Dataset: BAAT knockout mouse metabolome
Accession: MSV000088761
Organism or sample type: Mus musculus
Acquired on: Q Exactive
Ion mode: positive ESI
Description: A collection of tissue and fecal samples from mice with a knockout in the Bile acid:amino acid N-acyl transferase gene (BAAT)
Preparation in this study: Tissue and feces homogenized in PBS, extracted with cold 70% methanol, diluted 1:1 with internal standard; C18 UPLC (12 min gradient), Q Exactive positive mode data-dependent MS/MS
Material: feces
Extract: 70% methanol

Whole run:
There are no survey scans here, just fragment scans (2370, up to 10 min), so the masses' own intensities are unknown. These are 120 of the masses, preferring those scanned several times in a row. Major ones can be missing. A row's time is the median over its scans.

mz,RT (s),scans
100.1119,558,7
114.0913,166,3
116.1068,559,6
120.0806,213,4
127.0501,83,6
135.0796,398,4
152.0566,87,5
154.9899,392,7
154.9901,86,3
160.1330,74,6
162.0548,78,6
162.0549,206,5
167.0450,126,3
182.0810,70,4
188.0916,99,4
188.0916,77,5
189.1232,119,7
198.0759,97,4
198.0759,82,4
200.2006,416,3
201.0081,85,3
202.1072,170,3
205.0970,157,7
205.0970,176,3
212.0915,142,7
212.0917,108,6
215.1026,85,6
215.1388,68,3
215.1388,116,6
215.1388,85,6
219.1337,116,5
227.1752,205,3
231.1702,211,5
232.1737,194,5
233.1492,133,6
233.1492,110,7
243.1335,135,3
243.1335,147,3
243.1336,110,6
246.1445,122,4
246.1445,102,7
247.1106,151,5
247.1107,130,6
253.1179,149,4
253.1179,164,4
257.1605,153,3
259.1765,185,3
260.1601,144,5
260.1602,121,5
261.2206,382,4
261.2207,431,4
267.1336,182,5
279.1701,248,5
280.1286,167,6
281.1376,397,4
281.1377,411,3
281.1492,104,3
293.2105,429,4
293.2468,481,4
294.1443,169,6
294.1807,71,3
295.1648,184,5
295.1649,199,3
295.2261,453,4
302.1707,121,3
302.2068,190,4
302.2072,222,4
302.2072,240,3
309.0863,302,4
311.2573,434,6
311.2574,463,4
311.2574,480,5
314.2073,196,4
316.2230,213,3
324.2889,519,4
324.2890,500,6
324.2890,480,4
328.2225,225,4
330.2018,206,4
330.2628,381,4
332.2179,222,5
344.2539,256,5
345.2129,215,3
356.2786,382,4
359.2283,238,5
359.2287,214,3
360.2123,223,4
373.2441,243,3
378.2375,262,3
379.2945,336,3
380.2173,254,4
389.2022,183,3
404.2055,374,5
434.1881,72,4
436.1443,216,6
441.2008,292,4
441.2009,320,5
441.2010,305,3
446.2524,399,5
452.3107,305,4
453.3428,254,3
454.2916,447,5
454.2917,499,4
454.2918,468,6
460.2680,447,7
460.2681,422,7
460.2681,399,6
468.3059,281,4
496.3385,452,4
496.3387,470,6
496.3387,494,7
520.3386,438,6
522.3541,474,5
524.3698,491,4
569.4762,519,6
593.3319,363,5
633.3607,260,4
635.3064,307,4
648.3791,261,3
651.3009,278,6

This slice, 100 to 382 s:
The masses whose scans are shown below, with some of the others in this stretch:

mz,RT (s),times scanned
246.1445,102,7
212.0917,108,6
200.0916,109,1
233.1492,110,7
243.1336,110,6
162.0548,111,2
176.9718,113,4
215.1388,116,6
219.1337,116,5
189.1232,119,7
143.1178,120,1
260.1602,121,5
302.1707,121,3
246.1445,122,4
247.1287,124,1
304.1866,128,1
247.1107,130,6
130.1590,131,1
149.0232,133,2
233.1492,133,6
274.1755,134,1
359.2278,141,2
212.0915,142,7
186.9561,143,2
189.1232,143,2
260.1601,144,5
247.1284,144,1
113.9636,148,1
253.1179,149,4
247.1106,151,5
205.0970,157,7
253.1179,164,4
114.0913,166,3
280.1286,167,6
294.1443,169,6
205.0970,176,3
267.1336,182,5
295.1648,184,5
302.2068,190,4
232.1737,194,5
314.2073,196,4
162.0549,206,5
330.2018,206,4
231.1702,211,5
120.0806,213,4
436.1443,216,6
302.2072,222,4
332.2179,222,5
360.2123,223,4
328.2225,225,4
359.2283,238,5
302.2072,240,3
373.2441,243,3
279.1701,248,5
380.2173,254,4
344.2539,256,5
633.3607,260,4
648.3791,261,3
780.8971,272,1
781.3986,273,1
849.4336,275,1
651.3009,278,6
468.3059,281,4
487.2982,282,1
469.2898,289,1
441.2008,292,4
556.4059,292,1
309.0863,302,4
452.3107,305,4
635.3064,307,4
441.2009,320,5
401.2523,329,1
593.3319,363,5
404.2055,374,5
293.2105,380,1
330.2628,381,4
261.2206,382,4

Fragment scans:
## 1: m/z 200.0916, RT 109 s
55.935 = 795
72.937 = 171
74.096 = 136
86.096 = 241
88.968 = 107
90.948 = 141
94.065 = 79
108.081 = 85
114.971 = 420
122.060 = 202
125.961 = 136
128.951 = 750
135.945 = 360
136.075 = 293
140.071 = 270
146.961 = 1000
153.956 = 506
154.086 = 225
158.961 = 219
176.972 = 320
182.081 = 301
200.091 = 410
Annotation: Ion formula C9H14NO4+; adduct and structure open. A better scan would help confirm this. Some main peaks are unassigned, so the spectrum may be mixed.

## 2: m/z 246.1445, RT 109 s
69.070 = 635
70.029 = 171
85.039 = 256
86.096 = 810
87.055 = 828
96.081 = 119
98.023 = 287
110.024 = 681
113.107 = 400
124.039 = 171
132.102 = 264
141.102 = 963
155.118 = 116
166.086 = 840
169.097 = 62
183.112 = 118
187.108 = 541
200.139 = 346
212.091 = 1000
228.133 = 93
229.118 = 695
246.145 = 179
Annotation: Likely formula C10H19N3O4 ([M+H]+, ion C10H20N3O4+). Confidence 1.00. Likely class: Carboxylic acids and derivatives.
Peak assignments: m/z 69.070 C5H9+ | m/z 70.029 C3H4NO+ | m/z 85.039 C3H5N2O+ | m/z 86.096 C5H12N+ | m/z 87.055 C3H7N2O+ | m/z 96.081 C6H10N+ | m/z 98.023 C4H4NO2+ | m/z 110.024 C5H4NO2+ | m/z 113.107 C6H13N2+ | m/z 124.039 C6H6NO2+ | m/z 132.102 C6H14NO2+ | m/z 141.102 C7H13N2O+ | m/z 155.118 C8H15N2O+ loss of C2H5NO3 | m/z 166.086 C9H12NO2+ | m/z 169.097 C8H13N2O2+ loss of C2H7NO2 | m/z 183.112 C9H15N2O2+ loss of CH5NO2 | m/z 187.108 C8H15N2O3+ loss of C2H5NO | m/z 200.139 C9H18N3O2+ loss of CH2O2 | m/z 228.133 C10H18N3O3+ loss of H2O | m/z 229.118 C10H17N2O4+ loss of NH3 | m/z 246.145 C10H20N3O4+ precursor
Structure candidates for C10H19N3O4 [M+H]+, most likely first: Asparaginyl-Isoleucine, CCC(C)C(NC(=O)C(N)CC(N)=O)C(=O)O 18% | Asn-Leu, CC(C)CC(NC(=O)C(N)CC(N)=O)C(=O)O 4% | other 78%

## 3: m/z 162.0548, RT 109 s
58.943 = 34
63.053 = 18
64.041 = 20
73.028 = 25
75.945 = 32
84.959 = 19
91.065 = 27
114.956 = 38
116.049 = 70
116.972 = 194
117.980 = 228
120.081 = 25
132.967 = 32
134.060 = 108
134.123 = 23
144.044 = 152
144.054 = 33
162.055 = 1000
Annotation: Likely formula C9H7NO2 ([M+H]+, ion C9H8NO2+).

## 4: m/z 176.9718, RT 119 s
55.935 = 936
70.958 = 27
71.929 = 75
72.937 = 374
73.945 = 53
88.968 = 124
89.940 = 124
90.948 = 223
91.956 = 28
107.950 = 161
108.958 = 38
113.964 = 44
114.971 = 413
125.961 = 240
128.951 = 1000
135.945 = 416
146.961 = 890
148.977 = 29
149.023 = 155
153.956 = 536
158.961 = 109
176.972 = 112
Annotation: Likely inorganic or metal-containing ion. Confidence 0.80.

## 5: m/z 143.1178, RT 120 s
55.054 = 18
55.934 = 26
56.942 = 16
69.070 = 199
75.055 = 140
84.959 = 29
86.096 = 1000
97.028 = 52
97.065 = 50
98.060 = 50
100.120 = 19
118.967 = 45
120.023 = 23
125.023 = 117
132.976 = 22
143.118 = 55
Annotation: Likely formula C7H14N2O ([M+H]+, ion C7H15N2O+). Confidence 0.83. Likely class: Carboxylic acids and derivatives.
Peak assignments: m/z 69.070 C5H9+ loss of C2H6N2O | m/z 75.055 C2H7N2O+ loss of C5H8 | m/z 86.096 C5H12N+ loss of C2H3NO | m/z 97.065 C6H9O+ loss of CH6N2 | m/z 98.060 C5H8NO+ loss of C2H7N | m/z 143.118 C7H15N2O+ precursor

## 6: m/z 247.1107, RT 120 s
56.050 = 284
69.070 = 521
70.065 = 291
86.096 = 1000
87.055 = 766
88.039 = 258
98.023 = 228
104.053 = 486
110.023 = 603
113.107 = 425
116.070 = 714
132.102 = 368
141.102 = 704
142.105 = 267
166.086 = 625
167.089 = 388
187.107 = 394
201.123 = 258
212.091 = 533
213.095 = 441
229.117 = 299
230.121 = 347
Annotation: [M+H]+ of C10H18N2O3S; probably Methionylproline, CSCCC(N)C(=O)N1CCCC1C(=O)O or a near isomer. Confidence 0.72. Likely class: Carboxylic acids and derivatives. A better scan would help confirm this.
Peak assignments: m/z 56.050 C3H6N+ | m/z 69.070 C5H9+ | m/z 70.065 C4H8N+ | m/z 86.096 C5H12N+ | m/z 87.055 C3H7N2O+ | m/z 88.039 C3H6NO2+ | m/z 98.023 C4H4NO2+ | m/z 104.053 C4H10NS+ | m/z 110.023 C5H4NO2+ | m/z 113.107 C6H13N2+ | m/z 116.070 C5H10NO2+ | m/z 132.102 C6H14NO2+ | m/z 141.102 C7H13N2O+ | m/z 166.086 C9H12NO2+ | m/z 187.107 C8H15N2O3+ loss of C2H4S | m/z 201.123 C9H17N2O3+ loss of CH2S

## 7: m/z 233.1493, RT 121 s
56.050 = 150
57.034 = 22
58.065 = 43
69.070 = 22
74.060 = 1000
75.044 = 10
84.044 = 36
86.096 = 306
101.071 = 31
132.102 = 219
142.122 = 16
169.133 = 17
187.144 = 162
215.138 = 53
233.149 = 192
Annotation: Likely formula C10H20N2O4 ([M+H]+, ion C10H21N2O4+). Confidence 0.99. Likely class: Carboxylic acids and derivatives.
Peak assignments: m/z 56.050 C3H6N+ | m/z 58.065 C3H8N+ | m/z 74.060 C3H8NO+ | m/z 86.096 C5H12N+ | m/z 132.102 C6H14NO2+ | m/z 187.144 C9H19N2O2+ loss of CH2O2 | m/z 215.138 C10H19N2O3+ loss of H2O | m/z 233.149 C10H21N2O4+ precursor

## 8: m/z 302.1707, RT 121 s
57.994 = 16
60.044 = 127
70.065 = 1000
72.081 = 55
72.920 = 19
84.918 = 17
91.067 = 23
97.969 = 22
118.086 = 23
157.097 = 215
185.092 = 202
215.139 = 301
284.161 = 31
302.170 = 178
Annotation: [M+H]+ of C13H23N3O5; probably Ser-Pro-Val, CC(C)C(NC(=O)C1CCCN1C(=O)C(N)CO)C(=O)O or a near isomer. Confidence 0.73. Likely class: Carboxylic acids and derivatives.
Peak assignments: m/z 60.044 C2H6NO+ | m/z 70.065 C4H8N+ | m/z 72.081 C4H10N+ | m/z 157.097 C7H13N2O2+ | m/z 185.092 C8H13N2O3+ | m/z 215.139 C10H19N2O3+ loss of C3H5NO2 | m/z 302.170 C13H24N3O5+ precursor

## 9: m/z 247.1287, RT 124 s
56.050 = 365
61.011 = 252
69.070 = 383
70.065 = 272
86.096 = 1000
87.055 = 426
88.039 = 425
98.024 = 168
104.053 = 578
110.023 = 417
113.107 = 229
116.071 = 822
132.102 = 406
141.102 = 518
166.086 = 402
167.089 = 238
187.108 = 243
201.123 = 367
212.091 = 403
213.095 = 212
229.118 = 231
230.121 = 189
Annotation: Tentatively Asp-Ile, CCC(C)C(NC(=O)C(N)CC(=O)O)C(=O)O or a related isomer (C10H18N2O5, [M+H]+). Confidence 0.61. Likely class: Carboxylic acids and derivatives.
Peak assignments: m/z 56.050 C3H6N+ | m/z 69.070 C5H9+ | m/z 70.065 C4H8N+ | m/z 86.096 C5H12N+ | m/z 87.055 C3H7N2O+ | m/z 88.039 C3H6NO2+ | m/z 98.024 C4H4NO2+ | m/z 110.023 C5H4NO2+ | m/z 113.107 C6H13N2+ | m/z 116.071 C5H10NO2+ | m/z 132.102 C6H14NO2+ | m/z 141.102 C7H13N2O+ | m/z 166.086 C9H12NO2+ | m/z 187.108 C8H15N2O3+ loss of C2H4O2 | m/z 201.123 C9H17N2O3+ loss of CH2O2 | m/z 212.091 C10H14NO4+ loss of H2O + NH3 | m/z 229.118 C10H17N2O4+ loss of H2O

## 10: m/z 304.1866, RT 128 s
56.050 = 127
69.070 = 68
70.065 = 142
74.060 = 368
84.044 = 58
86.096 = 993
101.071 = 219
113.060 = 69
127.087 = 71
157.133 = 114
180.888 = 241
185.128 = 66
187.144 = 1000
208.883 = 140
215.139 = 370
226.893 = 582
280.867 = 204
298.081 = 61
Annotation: Tentatively Thr-Ala-Ile, CCC(C)C(NC(=O)C(C)NC(=O)C(N)C(C)O)C(=O)O or a related isomer (C13H25N3O5, [M+H]+). Confidence 0.51. Likely class: Polypeptides.
Peak assignments: m/z 56.050 C3H6N+ | m/z 69.070 C5H9+ | m/z 70.065 C4H8N+ | m/z 74.060 C3H8NO+ | m/z 84.044 C4H6NO+ | m/z 86.096 C5H12N+ | m/z 101.071 C4H9N2O+ | m/z 113.060 C6H9O2+ | m/z 127.087 C6H11N2O+ | m/z 157.133 C8H17N2O+ | m/z 185.128 C9H17N2O2+ | m/z 187.144 C9H19N2O2+ | m/z 215.139 C10H19N2O3+ loss of C3H7NO2

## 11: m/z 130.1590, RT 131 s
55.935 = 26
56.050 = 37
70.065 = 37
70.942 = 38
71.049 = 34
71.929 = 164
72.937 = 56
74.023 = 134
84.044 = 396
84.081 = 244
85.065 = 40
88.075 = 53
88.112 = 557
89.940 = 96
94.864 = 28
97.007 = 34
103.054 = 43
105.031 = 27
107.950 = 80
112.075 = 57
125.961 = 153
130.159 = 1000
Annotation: Best ion formula, uncertain: C8H20N+.

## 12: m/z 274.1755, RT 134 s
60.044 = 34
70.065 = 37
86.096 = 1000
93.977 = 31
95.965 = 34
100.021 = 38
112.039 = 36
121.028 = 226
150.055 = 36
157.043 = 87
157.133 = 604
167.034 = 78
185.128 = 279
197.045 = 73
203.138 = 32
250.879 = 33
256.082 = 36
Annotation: Likely formula C12H23N3O4 ([M+H]+, ion C12H24N3O4+). Confidence 0.98. Likely class: Polypeptides.
Peak assignments: m/z 86.096 C5H12N+ | m/z 121.028 C7H5O2+ | m/z 157.133 C8H17N2O+ | m/z 185.128 C9H17N2O2+ loss of C3H7NO2
Structure candidates for C12H23N3O4 [M+H]+, most likely first: Ile-Ala-Ala, CCC(C)C(N)C(=O)NC(C)C(=O)NC(C)C(=O)O 13% | Leu-Ala-Ala, CC(C)CC(N)C(=O)NC(C)C(=O)NC(C)C(=O)O 7% | Ala-Ile-Ala, CCC(C)C(NC(=O)C(C)N)C(=O)NC(C)C(=O)O 5% | Ala-Leu-Ala, CC(C)CC(NC(=O)C(C)N)C(=O)NC(C)C(=O)O 3% | other 72%

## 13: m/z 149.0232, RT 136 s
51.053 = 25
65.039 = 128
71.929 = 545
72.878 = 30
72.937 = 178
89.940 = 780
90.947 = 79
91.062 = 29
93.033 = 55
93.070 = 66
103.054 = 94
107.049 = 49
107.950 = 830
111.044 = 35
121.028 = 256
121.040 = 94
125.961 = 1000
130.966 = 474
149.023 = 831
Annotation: Likely inorganic or metal-containing ion. Confidence 0.80.

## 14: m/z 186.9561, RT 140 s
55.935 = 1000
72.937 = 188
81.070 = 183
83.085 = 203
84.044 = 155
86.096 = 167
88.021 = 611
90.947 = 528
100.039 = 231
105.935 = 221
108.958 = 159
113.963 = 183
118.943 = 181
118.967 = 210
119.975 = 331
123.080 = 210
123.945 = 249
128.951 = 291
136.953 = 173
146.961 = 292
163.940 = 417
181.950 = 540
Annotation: Likely inorganic or metal-containing ion. Confidence 0.80.

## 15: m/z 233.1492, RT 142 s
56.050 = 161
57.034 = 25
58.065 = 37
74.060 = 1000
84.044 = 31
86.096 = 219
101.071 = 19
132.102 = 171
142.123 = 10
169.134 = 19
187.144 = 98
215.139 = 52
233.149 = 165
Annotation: Likely formula C10H20N2O4 ([M+H]+, ion C10H21N2O4+). Confidence 0.99. Likely class: Carboxylic acids and derivatives.
Peak assignments: m/z 56.050 C3H6N+ | m/z 74.060 C3H8NO+ | m/z 86.096 C5H12N+ | m/z 132.102 C6H14NO2+ | m/z 187.144 C9H19N2O2+ loss of CH2O2 | m/z 215.139 C10H19N2O3+ loss of H2O | m/z 233.149 C10H21N2O4+ precursor

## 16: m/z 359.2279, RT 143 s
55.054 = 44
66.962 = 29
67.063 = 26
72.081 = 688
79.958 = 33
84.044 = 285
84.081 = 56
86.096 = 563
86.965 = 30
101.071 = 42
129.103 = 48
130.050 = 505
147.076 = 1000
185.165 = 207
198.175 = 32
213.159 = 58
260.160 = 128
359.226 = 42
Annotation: Likely formula C16H30N4O5 ([M+H]+, ion C16H31N4O5+). Confidence 1.00. Likely class: Polypeptides.
Peak assignments: m/z 55.054 C4H7+ | m/z 72.081 C4H10N+ | m/z 84.044 C4H6NO+ | m/z 84.081 C5H10N+ | m/z 86.096 C5H12N+ | m/z 101.071 C4H9N2O+ | m/z 129.103 C6H13N2O+ | m/z 130.050 C5H8NO3+ | m/z 147.076 C5H11N2O3+ | m/z 185.165 C10H21N2O+ | m/z 213.159 C11H21N2O2+ | m/z 260.160 C11H22N3O4+ loss of C5H9NO | m/z 359.226 C16H31N4O5+ precursor
Structure candidates for C16H30N4O5 [M+H]+, most likely first: Val-Leu-Gln, CC(C)CC(NC(=O)C(N)C(C)C)C(=O)NC(CCC(N)=O)C(=O)O 21% | Val-Ile-Gln, CCC(C)C(NC(=O)C(N)C(C)C)C(=O)NC(CCC(N)=O)C(=O)O 12% | other 67%

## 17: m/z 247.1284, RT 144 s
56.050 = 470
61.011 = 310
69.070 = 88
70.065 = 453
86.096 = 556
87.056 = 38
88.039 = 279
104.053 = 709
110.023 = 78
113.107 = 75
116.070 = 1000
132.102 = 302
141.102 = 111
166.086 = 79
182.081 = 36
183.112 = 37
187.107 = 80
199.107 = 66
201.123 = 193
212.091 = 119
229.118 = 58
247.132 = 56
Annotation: Tentatively Asp-Ile, CCC(C)C(NC(=O)C(N)CC(=O)O)C(=O)O or a related isomer (C10H18N2O5, [M+H]+). Confidence 0.62. Likely class: Carboxylic acids and derivatives.
Peak assignments: m/z 56.050 C3H6N+ | m/z 69.070 C5H9+ | m/z 70.065 C4H8N+ | m/z 86.096 C5H12N+ | m/z 88.039 C3H6NO2+ | m/z 110.023 C5H4NO2+ | m/z 113.107 C6H13N2+ | m/z 116.070 C5H10NO2+ | m/z 132.102 C6H14NO2+ | m/z 141.102 C7H13N2O+ | m/z 166.086 C9H12NO2+ | m/z 187.107 C8H15N2O3+ loss of C2H4O2 | m/z 199.107 C9H15N2O3+ loss of CH4O2 | m/z 201.123 C9H17N2O3+ loss of CH2O2 | m/z 212.091 C10H14NO4+ loss of H2O + NH3 | m/z 229.118 C10H17N2O4+ loss of H2O

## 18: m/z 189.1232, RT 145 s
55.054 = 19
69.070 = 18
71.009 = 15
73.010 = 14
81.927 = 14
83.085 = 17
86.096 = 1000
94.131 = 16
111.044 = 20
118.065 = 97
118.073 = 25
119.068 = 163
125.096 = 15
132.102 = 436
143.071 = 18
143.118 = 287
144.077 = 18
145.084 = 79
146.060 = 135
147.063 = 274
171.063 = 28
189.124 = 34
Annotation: Tentatively Gly-Ile, CCC(C)C(NC(=O)CN)C(=O)O or a related isomer (C8H16N2O3, [M+H]+). Confidence 0.58. Likely class: Carboxylic acids and derivatives.
Peak assignments: m/z 86.096 C5H12N+ | m/z 118.065 C8H8N+ | m/z 132.102 C6H14NO2+ loss of C2H3NO | m/z 143.118 C7H15N2O+ loss of CH2O2 | m/z 189.124 C8H17N2O3+ precursor

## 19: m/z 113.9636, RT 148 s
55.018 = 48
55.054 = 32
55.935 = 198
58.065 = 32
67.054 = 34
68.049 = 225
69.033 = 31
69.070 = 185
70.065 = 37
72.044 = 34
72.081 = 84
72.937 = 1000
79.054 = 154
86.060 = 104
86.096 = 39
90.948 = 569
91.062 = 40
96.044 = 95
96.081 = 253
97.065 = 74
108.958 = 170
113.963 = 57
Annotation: Likely iron adduct ion: FeC2H4NO+. Confidence 0.97.

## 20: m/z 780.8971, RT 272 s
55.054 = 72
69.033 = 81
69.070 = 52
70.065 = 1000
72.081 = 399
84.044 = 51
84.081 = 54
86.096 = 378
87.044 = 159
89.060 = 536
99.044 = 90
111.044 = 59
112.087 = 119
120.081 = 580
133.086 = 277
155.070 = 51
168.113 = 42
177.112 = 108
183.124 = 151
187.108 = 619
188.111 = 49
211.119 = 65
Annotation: Low-mass fragments fit 155.070 C8H11O3+, 133.086 C6H13O3+, 120.081 C8H10N+, 112.087 C5H10N3+, 111.044 C6H7O2+, 99.044 C5H7O2+, 89.060 C4H9O2+, 87.044 C4H7O2+, 86.096 C5H12N+, 84.081 C5H10N+, 84.044 C4H6NO+, 72.081 C4H10N+, 70.065 C4H8N+, 69.070 C5H9+, 69.033 C4H5O+, 55.054 C4H7+. No confident formula. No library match.

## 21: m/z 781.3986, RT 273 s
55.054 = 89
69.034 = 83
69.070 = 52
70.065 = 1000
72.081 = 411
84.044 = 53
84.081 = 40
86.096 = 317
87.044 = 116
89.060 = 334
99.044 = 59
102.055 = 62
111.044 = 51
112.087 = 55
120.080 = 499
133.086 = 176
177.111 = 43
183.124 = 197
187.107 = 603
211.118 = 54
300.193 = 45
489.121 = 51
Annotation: Low-mass fragments fit 133.086 C6H13O3+, 120.080 C8H10N+, 112.087 C5H10N3+, 111.044 C6H7O2+, 102.055 C4H8NO2+, 99.044 C5H7O2+, 89.060 C4H9O2+, 87.044 C4H7O2+, 86.096 C5H12N+, 84.044 C4H6NO+, 72.081 C4H10N+, 70.065 C4H8N+, 69.070 C5H9+, 69.034 C4H5O+, 55.054 C4H7+. No confident formula. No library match.

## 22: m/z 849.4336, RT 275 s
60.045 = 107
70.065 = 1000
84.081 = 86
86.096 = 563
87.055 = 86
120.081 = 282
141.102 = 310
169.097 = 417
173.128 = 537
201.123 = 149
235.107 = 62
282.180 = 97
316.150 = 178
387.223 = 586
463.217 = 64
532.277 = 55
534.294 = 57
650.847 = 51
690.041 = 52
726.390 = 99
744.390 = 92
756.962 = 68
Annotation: Likely formula C39H60N8O13 ([M+H]+, ion C39H61N8O13+). Confidence 0.92. Likely class: Polypeptides.
Peak assignments: m/z 60.045 C2H6NO+ | m/z 70.065 C4H8N+ | m/z 84.081 C5H10N+ | m/z 86.096 C5H12N+ | m/z 87.055 C3H7N2O+ | m/z 120.081 C8H10N+ | m/z 141.102 C7H13N2O+ | m/z 169.097 C8H13N2O2+ | m/z 173.128 C8H17N2O2+ | m/z 201.123 C9H17N2O3+ | m/z 235.107 C12H15N2O3+ | m/z 282.180 C14H24N3O3+ | m/z 726.390 C34H56N5O12+ | m/z 744.390 C36H54N7O10+

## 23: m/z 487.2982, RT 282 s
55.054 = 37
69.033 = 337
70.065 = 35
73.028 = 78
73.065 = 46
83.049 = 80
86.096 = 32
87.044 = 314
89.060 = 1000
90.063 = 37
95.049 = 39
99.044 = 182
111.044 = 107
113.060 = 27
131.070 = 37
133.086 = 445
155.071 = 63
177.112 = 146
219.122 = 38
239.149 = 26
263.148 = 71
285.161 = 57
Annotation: Low-mass fragments fit 133.086 C6H13O3+, 111.044 C6H7O2+, 99.044 C5H7O2+, 89.060 C4H9O2+, 87.044 C4H7O2+, 83.049 C5H7O+, 73.028 C3H5O2+, 69.033 C4H5O+. No confident formula. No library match.

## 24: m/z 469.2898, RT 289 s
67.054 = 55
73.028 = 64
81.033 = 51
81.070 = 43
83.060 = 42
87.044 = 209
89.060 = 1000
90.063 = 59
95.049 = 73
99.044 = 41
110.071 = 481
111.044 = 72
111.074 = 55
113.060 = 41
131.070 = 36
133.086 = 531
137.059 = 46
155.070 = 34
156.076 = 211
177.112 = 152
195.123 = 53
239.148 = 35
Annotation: Low-mass fragments fit 156.076 C6H10N3O2+, 133.086 C6H13O3+, 111.044 C6H7O2+, 110.071 C5H8N3+, 95.049 C6H7O+, 89.060 C4H9O2+, 87.044 C4H7O2+, 81.033 C5H5O+, 73.028 C3H5O2+, 67.054 C5H7+. No confident formula. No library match.

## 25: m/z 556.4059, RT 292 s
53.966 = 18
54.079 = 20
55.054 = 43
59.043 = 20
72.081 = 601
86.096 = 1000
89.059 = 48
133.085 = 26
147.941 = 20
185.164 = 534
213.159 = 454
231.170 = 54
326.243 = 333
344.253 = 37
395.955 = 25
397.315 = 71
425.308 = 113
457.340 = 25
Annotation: Likely formula C28H53N5O6 ([M+H]+, ion C28H54N5O6+). Confidence 0.99.
Peak assignments: m/z 55.054 C4H7+ | m/z 72.081 C4H10N+ | m/z 86.096 C5H12N+ | m/z 185.164 C10H21N2O+ | m/z 213.159 C11H21N2O2+ | m/z 231.170 C11H23N2O3+ | m/z 326.243 C17H32N3O3+

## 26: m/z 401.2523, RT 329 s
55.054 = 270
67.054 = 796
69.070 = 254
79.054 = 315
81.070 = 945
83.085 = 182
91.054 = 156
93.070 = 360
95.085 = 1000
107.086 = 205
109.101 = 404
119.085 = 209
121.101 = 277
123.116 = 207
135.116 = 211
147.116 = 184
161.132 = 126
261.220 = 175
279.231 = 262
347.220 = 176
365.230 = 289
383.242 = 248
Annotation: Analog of FA 18:1;O2; mass difference +86.0004, +C3H2O3. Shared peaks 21, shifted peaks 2. Ion C21H37O7+, neutral C21H36O7. Treat the relationship as a lead only.
Peak assignments: m/z 55.054 C4H7+ | m/z 67.054 C5H7+ | m/z 69.070 C5H9+ | m/z 79.054 C6H7+ | m/z 81.070 C6H9+ | m/z 83.085 C6H11+ | m/z 91.054 C7H7+ | m/z 93.070 C7H9+ | m/z 95.085 C7H11+ | m/z 107.086 C8H11+ | m/z 109.101 C8H13+ | m/z 119.085 C9H11+ | m/z 121.101 C9H13+ | m/z 123.116 C9H15+ | m/z 135.116 C10H15+ | m/z 147.116 C11H15+ | m/z 261.220 C18H29O+ | m/z 279.231 C18H31O2+ | m/z 347.220 C21H31O4+ loss of 3 H2O | m/z 365.230 C21H33O5+ loss of 2 H2O

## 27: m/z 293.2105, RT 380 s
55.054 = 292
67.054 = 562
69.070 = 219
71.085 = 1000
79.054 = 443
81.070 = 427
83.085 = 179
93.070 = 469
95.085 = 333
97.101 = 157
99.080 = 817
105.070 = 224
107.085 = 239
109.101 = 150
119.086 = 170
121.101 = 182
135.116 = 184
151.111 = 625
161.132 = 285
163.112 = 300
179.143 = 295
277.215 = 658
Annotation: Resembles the [M+H]+ spectrum of FA 18:3;O (m/z 295.2268); the precursor differs by -H2. 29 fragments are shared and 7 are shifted. Likely C18H28O3, observed as [M+H]+. Likely change: two fewer hydrogens (one more ring or double bond). The formula is firmer than the structure.
Peak assignments: m/z 55.054 C4H7+ | m/z 67.054 C5H7+ | m/z 69.070 C5H9+ | m/z 71.085 C5H11+ | m/z 79.054 C6H7+ | m/z 81.070 C6H9+ | m/z 83.085 C6H11+ | m/z 93.070 C7H9+ | m/z 95.085 C7H11+ | m/z 97.101 C7H13+ | m/z 99.080 C6H11O+ | m/z 105.070 C8H9+ | m/z 107.085 C8H11+ | m/z 109.101 C8H13+ | m/z 119.086 C9H11+ | m/z 121.101 C9H13+ | m/z 135.116 C10H15+ | m/z 151.111 C10H15O+ | m/z 161.132 C12H17+ | m/z 163.112 C11H15O+ | m/z 179.143 C12H19O+

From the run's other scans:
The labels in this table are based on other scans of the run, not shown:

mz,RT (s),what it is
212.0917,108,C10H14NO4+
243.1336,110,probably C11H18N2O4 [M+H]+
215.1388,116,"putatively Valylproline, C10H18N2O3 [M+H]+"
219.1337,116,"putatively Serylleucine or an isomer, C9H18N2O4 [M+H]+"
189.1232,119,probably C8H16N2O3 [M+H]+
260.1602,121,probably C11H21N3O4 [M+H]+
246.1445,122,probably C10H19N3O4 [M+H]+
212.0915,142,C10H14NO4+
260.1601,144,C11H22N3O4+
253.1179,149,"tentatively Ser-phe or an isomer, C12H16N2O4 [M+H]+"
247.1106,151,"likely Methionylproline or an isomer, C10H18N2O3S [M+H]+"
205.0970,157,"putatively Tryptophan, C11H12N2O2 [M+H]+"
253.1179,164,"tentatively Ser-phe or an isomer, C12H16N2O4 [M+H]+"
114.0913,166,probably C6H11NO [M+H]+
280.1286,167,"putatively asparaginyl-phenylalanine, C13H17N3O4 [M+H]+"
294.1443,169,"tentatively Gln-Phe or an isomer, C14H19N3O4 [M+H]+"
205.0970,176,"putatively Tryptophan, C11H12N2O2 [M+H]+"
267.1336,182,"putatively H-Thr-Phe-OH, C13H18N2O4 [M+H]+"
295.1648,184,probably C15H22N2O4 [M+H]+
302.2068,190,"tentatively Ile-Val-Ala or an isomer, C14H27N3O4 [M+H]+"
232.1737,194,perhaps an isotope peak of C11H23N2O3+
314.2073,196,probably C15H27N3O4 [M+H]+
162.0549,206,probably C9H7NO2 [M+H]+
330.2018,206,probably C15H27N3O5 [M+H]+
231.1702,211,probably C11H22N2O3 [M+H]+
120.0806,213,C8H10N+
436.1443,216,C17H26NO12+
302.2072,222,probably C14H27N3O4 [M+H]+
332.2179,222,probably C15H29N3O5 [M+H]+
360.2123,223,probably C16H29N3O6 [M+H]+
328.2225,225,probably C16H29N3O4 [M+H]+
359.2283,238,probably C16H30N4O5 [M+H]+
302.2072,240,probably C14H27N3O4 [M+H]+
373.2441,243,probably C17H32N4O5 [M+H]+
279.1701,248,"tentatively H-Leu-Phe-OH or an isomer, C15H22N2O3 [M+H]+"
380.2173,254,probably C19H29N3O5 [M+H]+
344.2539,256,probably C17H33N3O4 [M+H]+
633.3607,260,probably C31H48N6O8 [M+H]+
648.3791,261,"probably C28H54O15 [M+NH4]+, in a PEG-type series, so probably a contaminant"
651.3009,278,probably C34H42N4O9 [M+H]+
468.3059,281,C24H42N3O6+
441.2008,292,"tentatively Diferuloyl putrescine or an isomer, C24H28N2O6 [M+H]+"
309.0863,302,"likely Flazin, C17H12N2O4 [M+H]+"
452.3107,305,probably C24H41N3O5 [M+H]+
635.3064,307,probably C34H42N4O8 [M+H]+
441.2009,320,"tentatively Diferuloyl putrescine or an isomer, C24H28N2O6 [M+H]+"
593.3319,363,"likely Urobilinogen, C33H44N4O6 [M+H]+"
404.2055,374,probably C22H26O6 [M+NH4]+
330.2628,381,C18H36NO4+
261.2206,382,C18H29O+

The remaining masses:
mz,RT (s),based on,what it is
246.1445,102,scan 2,probably C10H19N3O4 [M+H]+
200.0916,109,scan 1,probably C9H14NO4+ (the spectrum may be mixed)
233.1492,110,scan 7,probably C10H20N2O4 [M+H]+
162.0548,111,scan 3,probably C9H7NO2 [M+H]+
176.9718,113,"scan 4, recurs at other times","probably an inorganic or metal-containing ion (perhaps background, or a peak's tail)"
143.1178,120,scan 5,probably C7H14N2O [M+H]+
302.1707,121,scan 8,"likely Ser-Pro-Val or an isomer, C13H23N3O5 [M+H]+"
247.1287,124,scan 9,"tentatively Asp-Ile or an isomer, C10H18N2O5 [M+H]+"
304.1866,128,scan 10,"tentatively Thr-Ala-Ile or an isomer, C13H25N3O5 [M+H]+"
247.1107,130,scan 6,"likely Methionylproline or an isomer, C10H18N2O3S [M+H]+"
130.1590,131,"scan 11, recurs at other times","tentatively C8H20N+ (perhaps background, or a peak's tail)"
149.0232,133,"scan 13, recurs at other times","probably an inorganic or metal-containing ion (perhaps background, or a peak's tail)"
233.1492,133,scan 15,probably C10H20N2O4 [M+H]+
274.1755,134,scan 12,probably C12H23N3O4 [M+H]+
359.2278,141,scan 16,probably C16H30N4O5 [M+H]+
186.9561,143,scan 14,probably an inorganic or metal-containing ion
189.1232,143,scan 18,"tentatively Gly-Ile or an isomer, C8H16N2O3 [M+H]+"
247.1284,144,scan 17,"tentatively Asp-Ile or an isomer, C10H18N2O5 [M+H]+"
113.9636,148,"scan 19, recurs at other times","probably an iron adduct ion (perhaps background, or a peak's tail)"
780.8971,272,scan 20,unknown
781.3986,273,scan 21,unknown
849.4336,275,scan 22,probably C39H60N8O13 [M+H]+
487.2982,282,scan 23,unknown
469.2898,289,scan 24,unknown
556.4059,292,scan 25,probably C28H53N5O6 [M+H]+
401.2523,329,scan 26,C21H37O7+
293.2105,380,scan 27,probably C18H28O3 [M+H]+